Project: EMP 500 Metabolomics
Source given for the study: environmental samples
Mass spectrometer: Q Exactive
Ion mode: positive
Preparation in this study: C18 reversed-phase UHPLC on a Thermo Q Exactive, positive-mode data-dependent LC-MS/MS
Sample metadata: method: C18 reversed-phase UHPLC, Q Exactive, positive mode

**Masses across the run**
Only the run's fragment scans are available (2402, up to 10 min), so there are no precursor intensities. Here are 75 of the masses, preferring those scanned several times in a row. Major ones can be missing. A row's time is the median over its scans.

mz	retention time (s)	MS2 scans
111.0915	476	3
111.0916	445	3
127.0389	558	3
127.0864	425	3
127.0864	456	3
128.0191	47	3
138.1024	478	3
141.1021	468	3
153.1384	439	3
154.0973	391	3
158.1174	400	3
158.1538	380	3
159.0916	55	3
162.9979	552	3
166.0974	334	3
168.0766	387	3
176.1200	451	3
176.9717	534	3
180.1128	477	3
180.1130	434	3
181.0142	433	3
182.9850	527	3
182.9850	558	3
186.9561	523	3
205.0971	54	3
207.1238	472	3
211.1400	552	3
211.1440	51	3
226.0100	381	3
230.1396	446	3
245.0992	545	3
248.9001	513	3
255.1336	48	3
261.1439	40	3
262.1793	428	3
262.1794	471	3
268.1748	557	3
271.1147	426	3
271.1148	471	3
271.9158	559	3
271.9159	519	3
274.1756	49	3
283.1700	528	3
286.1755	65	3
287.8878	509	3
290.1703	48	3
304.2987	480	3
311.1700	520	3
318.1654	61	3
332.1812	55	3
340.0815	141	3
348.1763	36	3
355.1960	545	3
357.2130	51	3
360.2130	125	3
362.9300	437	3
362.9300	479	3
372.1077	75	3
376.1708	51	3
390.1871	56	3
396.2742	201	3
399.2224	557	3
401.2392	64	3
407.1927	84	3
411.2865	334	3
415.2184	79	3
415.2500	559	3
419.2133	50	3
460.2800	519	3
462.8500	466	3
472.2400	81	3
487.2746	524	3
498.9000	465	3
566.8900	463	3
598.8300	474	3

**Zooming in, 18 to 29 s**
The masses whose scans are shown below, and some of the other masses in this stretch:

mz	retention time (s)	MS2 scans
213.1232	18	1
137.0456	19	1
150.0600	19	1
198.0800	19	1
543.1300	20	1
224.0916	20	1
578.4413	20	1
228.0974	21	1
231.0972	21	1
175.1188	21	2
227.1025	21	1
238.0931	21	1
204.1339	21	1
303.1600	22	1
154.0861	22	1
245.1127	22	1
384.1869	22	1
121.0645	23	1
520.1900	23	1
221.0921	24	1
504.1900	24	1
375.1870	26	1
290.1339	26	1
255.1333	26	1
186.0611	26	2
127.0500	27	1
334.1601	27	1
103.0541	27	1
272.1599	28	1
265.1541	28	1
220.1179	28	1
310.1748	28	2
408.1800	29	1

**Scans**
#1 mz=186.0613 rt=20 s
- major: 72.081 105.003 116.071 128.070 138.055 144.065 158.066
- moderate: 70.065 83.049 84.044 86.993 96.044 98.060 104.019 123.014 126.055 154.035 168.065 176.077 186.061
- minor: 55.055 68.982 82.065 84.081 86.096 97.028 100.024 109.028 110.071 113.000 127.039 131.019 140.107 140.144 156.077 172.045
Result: Neutral losses: CO to 158.066, CH4O to 154.035. Low-mass fragments fit 116.071 C5H10NO2+.

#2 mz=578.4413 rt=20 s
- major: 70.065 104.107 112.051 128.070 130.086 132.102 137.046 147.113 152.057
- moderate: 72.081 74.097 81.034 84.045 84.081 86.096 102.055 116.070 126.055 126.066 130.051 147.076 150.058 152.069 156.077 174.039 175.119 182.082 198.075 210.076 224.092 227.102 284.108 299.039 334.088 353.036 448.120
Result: Low-mass fragments fit 147.113 C6H15N2O2+, 147.076 C5H11N2O3+, 132.102 C6H14NO2+, 130.086 C6H12NO2+, 130.051 C5H8NO3+, 126.066 C5H8N3O+, 126.055 C6H8NO2+, 116.070 C5H10NO2+, 112.051 C4H6N3O+, 104.107 C5H14NO+, 102.055 C4H8NO2+, 86.096 C5H12N+, 84.081 C5H10N+, 84.045 C4H6NO+, 81.034 C5H5O+, 74.097 C4H12N+, 72.081 C4H10N+, 70.065 C4H8N+. Commonly read as 104.107 (choline), 86.096 (leucine or isoleucine immonium), 84.081 (lysine or pipecolate immonium), though other structures fit.

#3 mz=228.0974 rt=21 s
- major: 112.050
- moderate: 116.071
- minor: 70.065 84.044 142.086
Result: [M+H]+ of C9H13N3O4; best candidate, uncertain: Deoxycytidine, N=c1ccn(C2CC(O)C(CO)O2)c(O)n1.
Possible structures for C9H13N3O4 [M+H]+ (probability):
- 0.51 Deoxycytidine, N=c1ccn(C2CC(O)C(CO)O2)c(O)n1
- 0.05 O=c1nccc(NC2CC(O)C(CO)O2)[nH]1
- 0.03 Pentopyranine-C, N=c1ccn(C2OCC(O)CC2O)c(O)n1
- 0.41 something else
Fragment ions:
- 116.071: C5H10NO2+ (C4H4N2O2 lost)
- 112.050: C4H6N3O+ (C5H8O3 lost)
- 84.044: C4H6NO+ (C5H8N2O3 lost)
- 70.065: C4H8N+ (C5H6N2O4 lost)

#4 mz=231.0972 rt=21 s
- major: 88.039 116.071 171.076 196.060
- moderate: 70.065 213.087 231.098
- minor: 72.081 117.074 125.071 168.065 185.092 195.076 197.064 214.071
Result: [M+H]+ of C9H14N2O5; a weak lead is Aspartyl-proline, NC(CC(=O)O)C(=O)N1CCCC1C(=O)O or something close to it. Class: Carboxylic acids and derivatives.
Fragment ions:
- 231.098: C9H15N2O5+ precursor
- 214.071: C9H12NO5+ (NH3 lost)
- 213.087: C9H13N2O4+ (H2O lost)
- 196.060: C9H10NO4+ (H2O + NH3 lost)
- 195.076: C9H11N2O3+ (2 H2O lost)
- 185.092: C8H13N2O3+ (CH2O2 lost)
- 171.076: C7H11N2O3+ (C2H4O2 lost)
- 125.071: C6H9N2O+ (C3H6O4 lost)
- 116.071: C5H10NO2+ (C4H5NO3 lost)
- 88.039: C3H6NO2+ (C6H9NO3 lost)
- 72.081: C4H10N+ (C5H5NO5 lost)
- 70.065: C4H8N+ (C5H7NO5 lost)

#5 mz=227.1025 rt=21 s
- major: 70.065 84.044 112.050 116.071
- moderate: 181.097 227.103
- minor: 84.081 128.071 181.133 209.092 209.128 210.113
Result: C10H15N2O4+; most likely C10H14N2O4 as [M+H]+. No structure assigned. Class: Carboxylic acids and derivatives.
Possible structures for C10H14N2O4 [M+H]+ (probability):
- 0.29 PyroGlu-Pro, O=C1CCC(C(=O)N2CCCC2C(=O)O)N1
- 0.71 something else
Fragment ions:
- 227.103: C10H15N2O4+ precursor
- 209.092: C10H13N2O3+ (H2O lost)
- 181.097: C9H13N2O2+ (CH2O2 lost)
- 128.071: C6H10NO2+ (C4H5NO2 lost)
- 116.071: C5H10NO2+ (C5H5NO2 lost)
- 84.081: C5H10N+ (C5H5NO4 lost)
- 84.044: C4H6NO+ (C6H9NO3 lost)
- 70.065: C4H8N+ (C6H7NO4 lost)

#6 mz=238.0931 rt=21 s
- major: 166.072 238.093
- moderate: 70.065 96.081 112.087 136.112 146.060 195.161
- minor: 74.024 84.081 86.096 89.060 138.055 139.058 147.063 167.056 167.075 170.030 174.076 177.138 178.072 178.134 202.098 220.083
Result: C9H12N5O3+; most likely C9H11N5O3 as [M+H]+. No structure assigned.
Possible structures for C9H11N5O3 [M+H]+ (probability):
- 0.19 3-(2-amino-8-methyl-6-oxo-1H-purin-9-yl)propanoic acid, Cc1nc2c(=O)[nH]c(N)nc2n1CCC(=O)O
- 0.15 Sepiapterin, CC(O)C(=O)C1=Nc2c([nH]c(N)nc2=O)NC1
- 0.10 Dyspropterin, CC(=O)C(=O)C1CNc2[nH]c(N)nc(=O)c2N1
- 0.56 something else
Fragment ions:
- 238.093: C9H12N5O3+ precursor
- 178.072: C7H8N5O+ (C2H4O2 lost)
- 167.056: C6H7N4O2+ (C3H5NO lost)
- 166.072: C6H8N5O+ (C3H4O2 lost)
- 138.055: C7H8NO2+ (C2H4N4O lost)
- 112.087: C5H10N3+ (C4H2N2O3 lost)
- 96.081: C6H10N+ (C3H2N4O3 lost)
- 84.081: C5H10N+ (C4H2N4O3 lost)
- 70.065: C4H8N+ (C5H4N4O3 lost)

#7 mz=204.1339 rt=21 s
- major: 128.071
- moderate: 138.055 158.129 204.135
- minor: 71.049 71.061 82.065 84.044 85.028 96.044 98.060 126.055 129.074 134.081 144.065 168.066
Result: Tentative composition C8H18N3O3+.
Fragment ions:
- 204.135: C8H18N3O3+ precursor
- 158.129: C7H16N3O+ (CH2O2 lost)
- 144.065: C6H10NO3+ (C2H8N2 lost)
- 134.081: C5H12NO3+ (C3H6N2 lost)
- 128.071: C6H10NO2+ (C2H8N2O lost)
- 126.055: C6H8NO2+
- 85.028: C4H5O2+ (C4H13N3O lost)
- 82.065: C5H8N+ (C3H10N2O3 lost)

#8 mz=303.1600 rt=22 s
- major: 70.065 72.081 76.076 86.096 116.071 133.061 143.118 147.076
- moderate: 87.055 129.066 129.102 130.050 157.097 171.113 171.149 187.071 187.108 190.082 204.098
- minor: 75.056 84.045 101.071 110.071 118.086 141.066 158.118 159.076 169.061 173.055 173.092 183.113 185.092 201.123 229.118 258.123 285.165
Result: Low-mass fragments fit 171.113 C8H15N2O2+, 158.118 C8H16NO2+, 157.097 C7H13N2O2+, 143.118 C7H15N2O+, 141.066 C6H9N2O2+, 129.102 C6H13N2O+, 129.066 C5H9N2O2+, 118.086 C5H12NO2+, 116.071 C5H10NO2+, 110.071 C5H8N3+, 101.071 C4H9N2O+, 87.055 C3H7N2O+, 86.096 C5H12N+, 84.045 C4H6NO+, 76.076 C3H10NO+, 75.056 C2H7N2O+, 72.081 C4H10N+, 70.065 C4H8N+. Commonly read as 86.096 (leucine or isoleucine immonium), 70.065 (proline immonium), though other structures fit.

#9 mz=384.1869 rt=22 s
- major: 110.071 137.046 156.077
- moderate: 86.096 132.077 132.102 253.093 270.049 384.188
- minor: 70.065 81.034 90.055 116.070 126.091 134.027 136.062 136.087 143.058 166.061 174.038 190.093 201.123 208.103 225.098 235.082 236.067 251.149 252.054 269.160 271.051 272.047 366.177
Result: C16H26N5O6+; most likely C16H25N5O6 as [M+H]+. No structure assigned. Class: Polypeptides. A better scan would help confirm this.
Fragment ions:
- 384.188: C16H26N5O6+ precursor
- 269.160: C12H21N4O3+ (C4H5NO3 lost)
- 253.093: C10H13N4O4+ (C6H13NO2 lost)
- 225.098: C9H13N4O3+ (C7H13NO3 lost)
- 208.103: C5H14N5O4+ (C11H12O2 lost)
- 201.123: C9H17N2O3+ (C7H9N3O3 lost)
- 156.077: C6H10N3O2+
- 137.046: C5H5N4O+
- 132.102: C6H14NO2+
- 132.077: C4H10N3O2+
- 110.071: C5H8N3+
- 86.096: C5H12N+
- 81.034: C5H5O+
- 70.065: C4H8N+

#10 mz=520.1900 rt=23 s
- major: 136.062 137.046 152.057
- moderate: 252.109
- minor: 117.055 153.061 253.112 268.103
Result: Low-mass fragments fit 137.046 C5H5N4O+, 136.062 C5H6N5+, 117.055 C5H9O3+. Commonly read as 136.062 (protonated adenine), though other structures fit.

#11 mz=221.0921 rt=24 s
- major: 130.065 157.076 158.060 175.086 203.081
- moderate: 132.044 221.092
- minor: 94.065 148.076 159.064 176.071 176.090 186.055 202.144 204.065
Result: [M+H]+ of C11H12N2O3; best candidate, uncertain: Oxindolylalanine, NC(CC1C(=O)Nc2ccccc21)C(=O)O. Class: Indoles and derivatives.
Possible structures for C11H12N2O3 [M+H]+ (probability):
- 0.63 Oxindolylalanine, NC(CC1C(=O)Nc2ccccc21)C(=O)O
- 0.04 O=C(O)C1CC2c3ccccc3NOC2N1
- 0.04 2-(3-amino-2-oxo-3,4-dihydro-1H-quinolin-4-yl)acetic acid, NC1C(=O)Nc2ccccc2C1CC(=O)O
- 0.03 O=C(O)C1CC2(O)c3ccccc3NC2N1
- 0.26 something else
Fragment ions:
- 221.092: C11H13N2O3+ precursor
- 203.081: C11H11N2O2+ (H2O lost)
- 176.071: C10H10NO2+ (CH3NO lost)
- 175.086: C10H11N2O+ (CH2O2 lost)
- 158.060: C10H8NO+ (CH5NO2 lost)
- 157.076: C10H9N2+ (CH2O2 + H2O lost)
- 132.044: C8H6NO+ (C3H7NO2 lost)
- 130.065: C9H8N+ (C2H5NO3 lost)

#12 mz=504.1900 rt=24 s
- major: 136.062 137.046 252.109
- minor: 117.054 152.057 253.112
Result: Tentative composition C18H34NO15+. A better scan would help confirm this.

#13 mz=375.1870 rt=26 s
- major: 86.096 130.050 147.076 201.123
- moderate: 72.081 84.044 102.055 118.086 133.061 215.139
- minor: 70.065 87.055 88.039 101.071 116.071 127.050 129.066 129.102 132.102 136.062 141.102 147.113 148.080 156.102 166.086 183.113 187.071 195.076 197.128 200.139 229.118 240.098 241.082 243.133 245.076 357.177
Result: [M+H]+ of C15H26N4O7; a weak lead is Leu-Asp-Gln, CC(C)CC(N)C(=O)NC(CC(=O)O)C(=O)NC(CCC(N)=O)C(=O)O or something close to it. Class: Polypeptides.
Possible structures for C15H26N4O7 [M+H]+ (probability):
- 0.16 Leu-Asp-Gln, CC(C)CC(N)C(=O)NC(CC(=O)O)C(=O)NC(CCC(N)=O)C(=O)O
- 0.84 something else
Fragment ions:
- 243.133: C11H19N2O4+ (C4H8N2O3 lost)
- 240.098: C10H14N3O4+ (C5H13NO3 lost)
- 229.118: C10H17N2O4+ (C5H10N2O3 lost)
- 215.139: C10H19N2O3+ (C5H8N2O4 lost)
- 201.123: C9H17N2O3+ (C6H10N2O4 lost)
- 197.128: C10H17N2O2+ (C5H10N2O5 lost)
- 187.071: C7H11N2O4+ (C8H16N2O3 lost)
- 183.113: C9H15N2O2+ (C6H12N2O5 lost)
- 156.102: C8H14NO2+
- 147.076: C5H11N2O3+
- 141.102: C7H13N2O+
- 133.061: C4H9N2O3+
- 132.102: C6H14NO2+
- 130.050: C5H8NO3+
- 129.066: C5H9N2O2+
- 127.050: C5H7N2O2+
- 118.086: C5H12NO2+
- 102.055: C4H8NO2+
- 101.071: C4H9N2O+
- 88.039: C3H6NO2+
- 86.096: C5H12N+
- 84.044: C4H6NO+
- 72.081: C4H10N+

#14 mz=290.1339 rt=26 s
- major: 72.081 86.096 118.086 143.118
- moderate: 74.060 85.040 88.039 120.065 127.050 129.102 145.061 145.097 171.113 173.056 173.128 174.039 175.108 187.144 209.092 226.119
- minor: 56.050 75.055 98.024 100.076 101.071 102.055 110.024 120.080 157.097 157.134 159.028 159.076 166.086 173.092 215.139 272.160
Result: [M+H]+ of C11H19N3O6; a weak lead is Asp-Gly-Val, CC(C)C(NC(=O)CNC(=O)C(N)CC(=O)O)C(=O)O or something close to it.
Fragment ions:
- 226.119: C10H16N3O3+ (CH2O2 + H2O lost)
- 215.139: C10H19N2O3+ (CHNO3 lost)
- 209.092: C10H13N2O3+
- 187.144: C9H19N2O2+ (C2HNO4 lost)
- 175.108: C7H15N2O3+ (C4H5NO3 lost)
- 173.128: C8H17N2O2+ (C3H3NO4 lost)
- 173.092: C7H13N2O3+ (C4H7NO3 lost)
- 173.056: C6H9N2O4+ (C5H11NO2 lost)
- 171.113: C8H15N2O2+ (C3H5NO4 lost)
- 166.086: C9H12NO2+ (C2H8N2O4 lost)
- 159.076: C6H11N2O3+ (C5H9NO3 lost)
- 157.134: C8H17N2O+ (C3H3NO5 lost)
- 157.097: C7H13N2O2+ (C4H7NO4 lost)
- 145.097: C6H13N2O2+ (C5H7NO4 lost)
- 145.061: C5H9N2O3+ (C6H11NO3 lost)
- 143.118: C7H15N2O+ (C4H5NO5 lost)
- 129.102: C6H13N2O+ (C5H7NO5 lost)
- 127.050: C5H7N2O2+ (C6H13NO4 lost)
- 120.080: C8H10N+ (C3H10N2O6 lost)
- 120.065: C4H10NO3+ (C7H10N2O3 lost)
- 118.086: C5H12NO2+ (C6H8N2O4 lost)
- 110.024: C5H4NO2+ (C6H16N2O4 lost)
- 102.055: C4H8NO2+ (C7H12N2O4 lost)
- 101.071: C4H9N2O+ (C7H11NO5 lost)
- 100.076: C5H10NO+ (C6H10N2O5 lost)
- 98.024: C4H4NO2+ (C7H16N2O4 lost)
- 88.039: C3H6NO2+
- 86.096: C5H12N+
- 85.040: C3H5N2O+
- 75.055: C2H7N2O+
- 74.060: C3H8NO+
- 72.081: C4H10N+
- 56.050: C3H6N+

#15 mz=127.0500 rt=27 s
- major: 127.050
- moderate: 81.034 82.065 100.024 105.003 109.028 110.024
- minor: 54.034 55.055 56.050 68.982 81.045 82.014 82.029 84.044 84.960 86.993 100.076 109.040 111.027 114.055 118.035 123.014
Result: Likely Thymine, Cc1cnc(O)nc1O (C5H6N2O2, [M+H]+).

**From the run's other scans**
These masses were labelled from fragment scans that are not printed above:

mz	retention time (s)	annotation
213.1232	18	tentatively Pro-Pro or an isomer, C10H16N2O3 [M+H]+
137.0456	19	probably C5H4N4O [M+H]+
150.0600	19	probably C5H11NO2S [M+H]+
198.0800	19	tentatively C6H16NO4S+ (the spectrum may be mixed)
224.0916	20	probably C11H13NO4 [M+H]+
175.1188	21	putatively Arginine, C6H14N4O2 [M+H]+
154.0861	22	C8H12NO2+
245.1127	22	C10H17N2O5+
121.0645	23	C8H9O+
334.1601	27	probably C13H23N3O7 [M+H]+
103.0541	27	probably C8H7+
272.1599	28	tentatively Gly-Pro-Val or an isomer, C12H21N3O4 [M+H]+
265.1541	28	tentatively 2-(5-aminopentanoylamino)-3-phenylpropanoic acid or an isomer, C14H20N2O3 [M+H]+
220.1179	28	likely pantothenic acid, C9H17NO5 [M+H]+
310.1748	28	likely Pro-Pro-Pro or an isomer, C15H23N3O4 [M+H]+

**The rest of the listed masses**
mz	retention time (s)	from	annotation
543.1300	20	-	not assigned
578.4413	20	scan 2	not assigned
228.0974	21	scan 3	tentatively Deoxycytidine, C9H13N3O4 [M+H]+
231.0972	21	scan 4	tentatively Aspartyl-proline or an isomer, C9H14N2O5 [M+H]+
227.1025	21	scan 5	probably C10H14N2O4 [M+H]+
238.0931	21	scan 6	probably C9H11N5O3 [M+H]+
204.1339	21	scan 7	tentatively C8H18N3O3+
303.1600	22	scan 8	not assigned
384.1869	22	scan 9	probably C16H25N5O6 [M+H]+
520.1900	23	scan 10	not assigned
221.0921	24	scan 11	tentatively Oxindolylalanine, C11H12N2O3 [M+H]+
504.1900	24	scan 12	tentatively C18H34NO15+
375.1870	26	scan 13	tentatively Leu-Asp-Gln or an isomer, C15H26N4O7 [M+H]+
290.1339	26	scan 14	tentatively Asp-Gly-Val or an isomer, C11H19N3O6 [M+H]+
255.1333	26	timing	probably [M+H-NH3]+ of the molecule that gives 272.1599 (tentatively Gly-Pro-Val or an isomer)
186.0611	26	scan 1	not assigned
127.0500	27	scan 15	likely Thymine, C5H6N2O2 [M+H]+
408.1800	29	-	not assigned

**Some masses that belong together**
- At 28 s, 2 masses probably come from one molecule, tentatively Gly-Pro-Val or an isomer (C12H21N3O4): 272.1599 [M+H]+ and 255.1333 [M+H-NH3]+.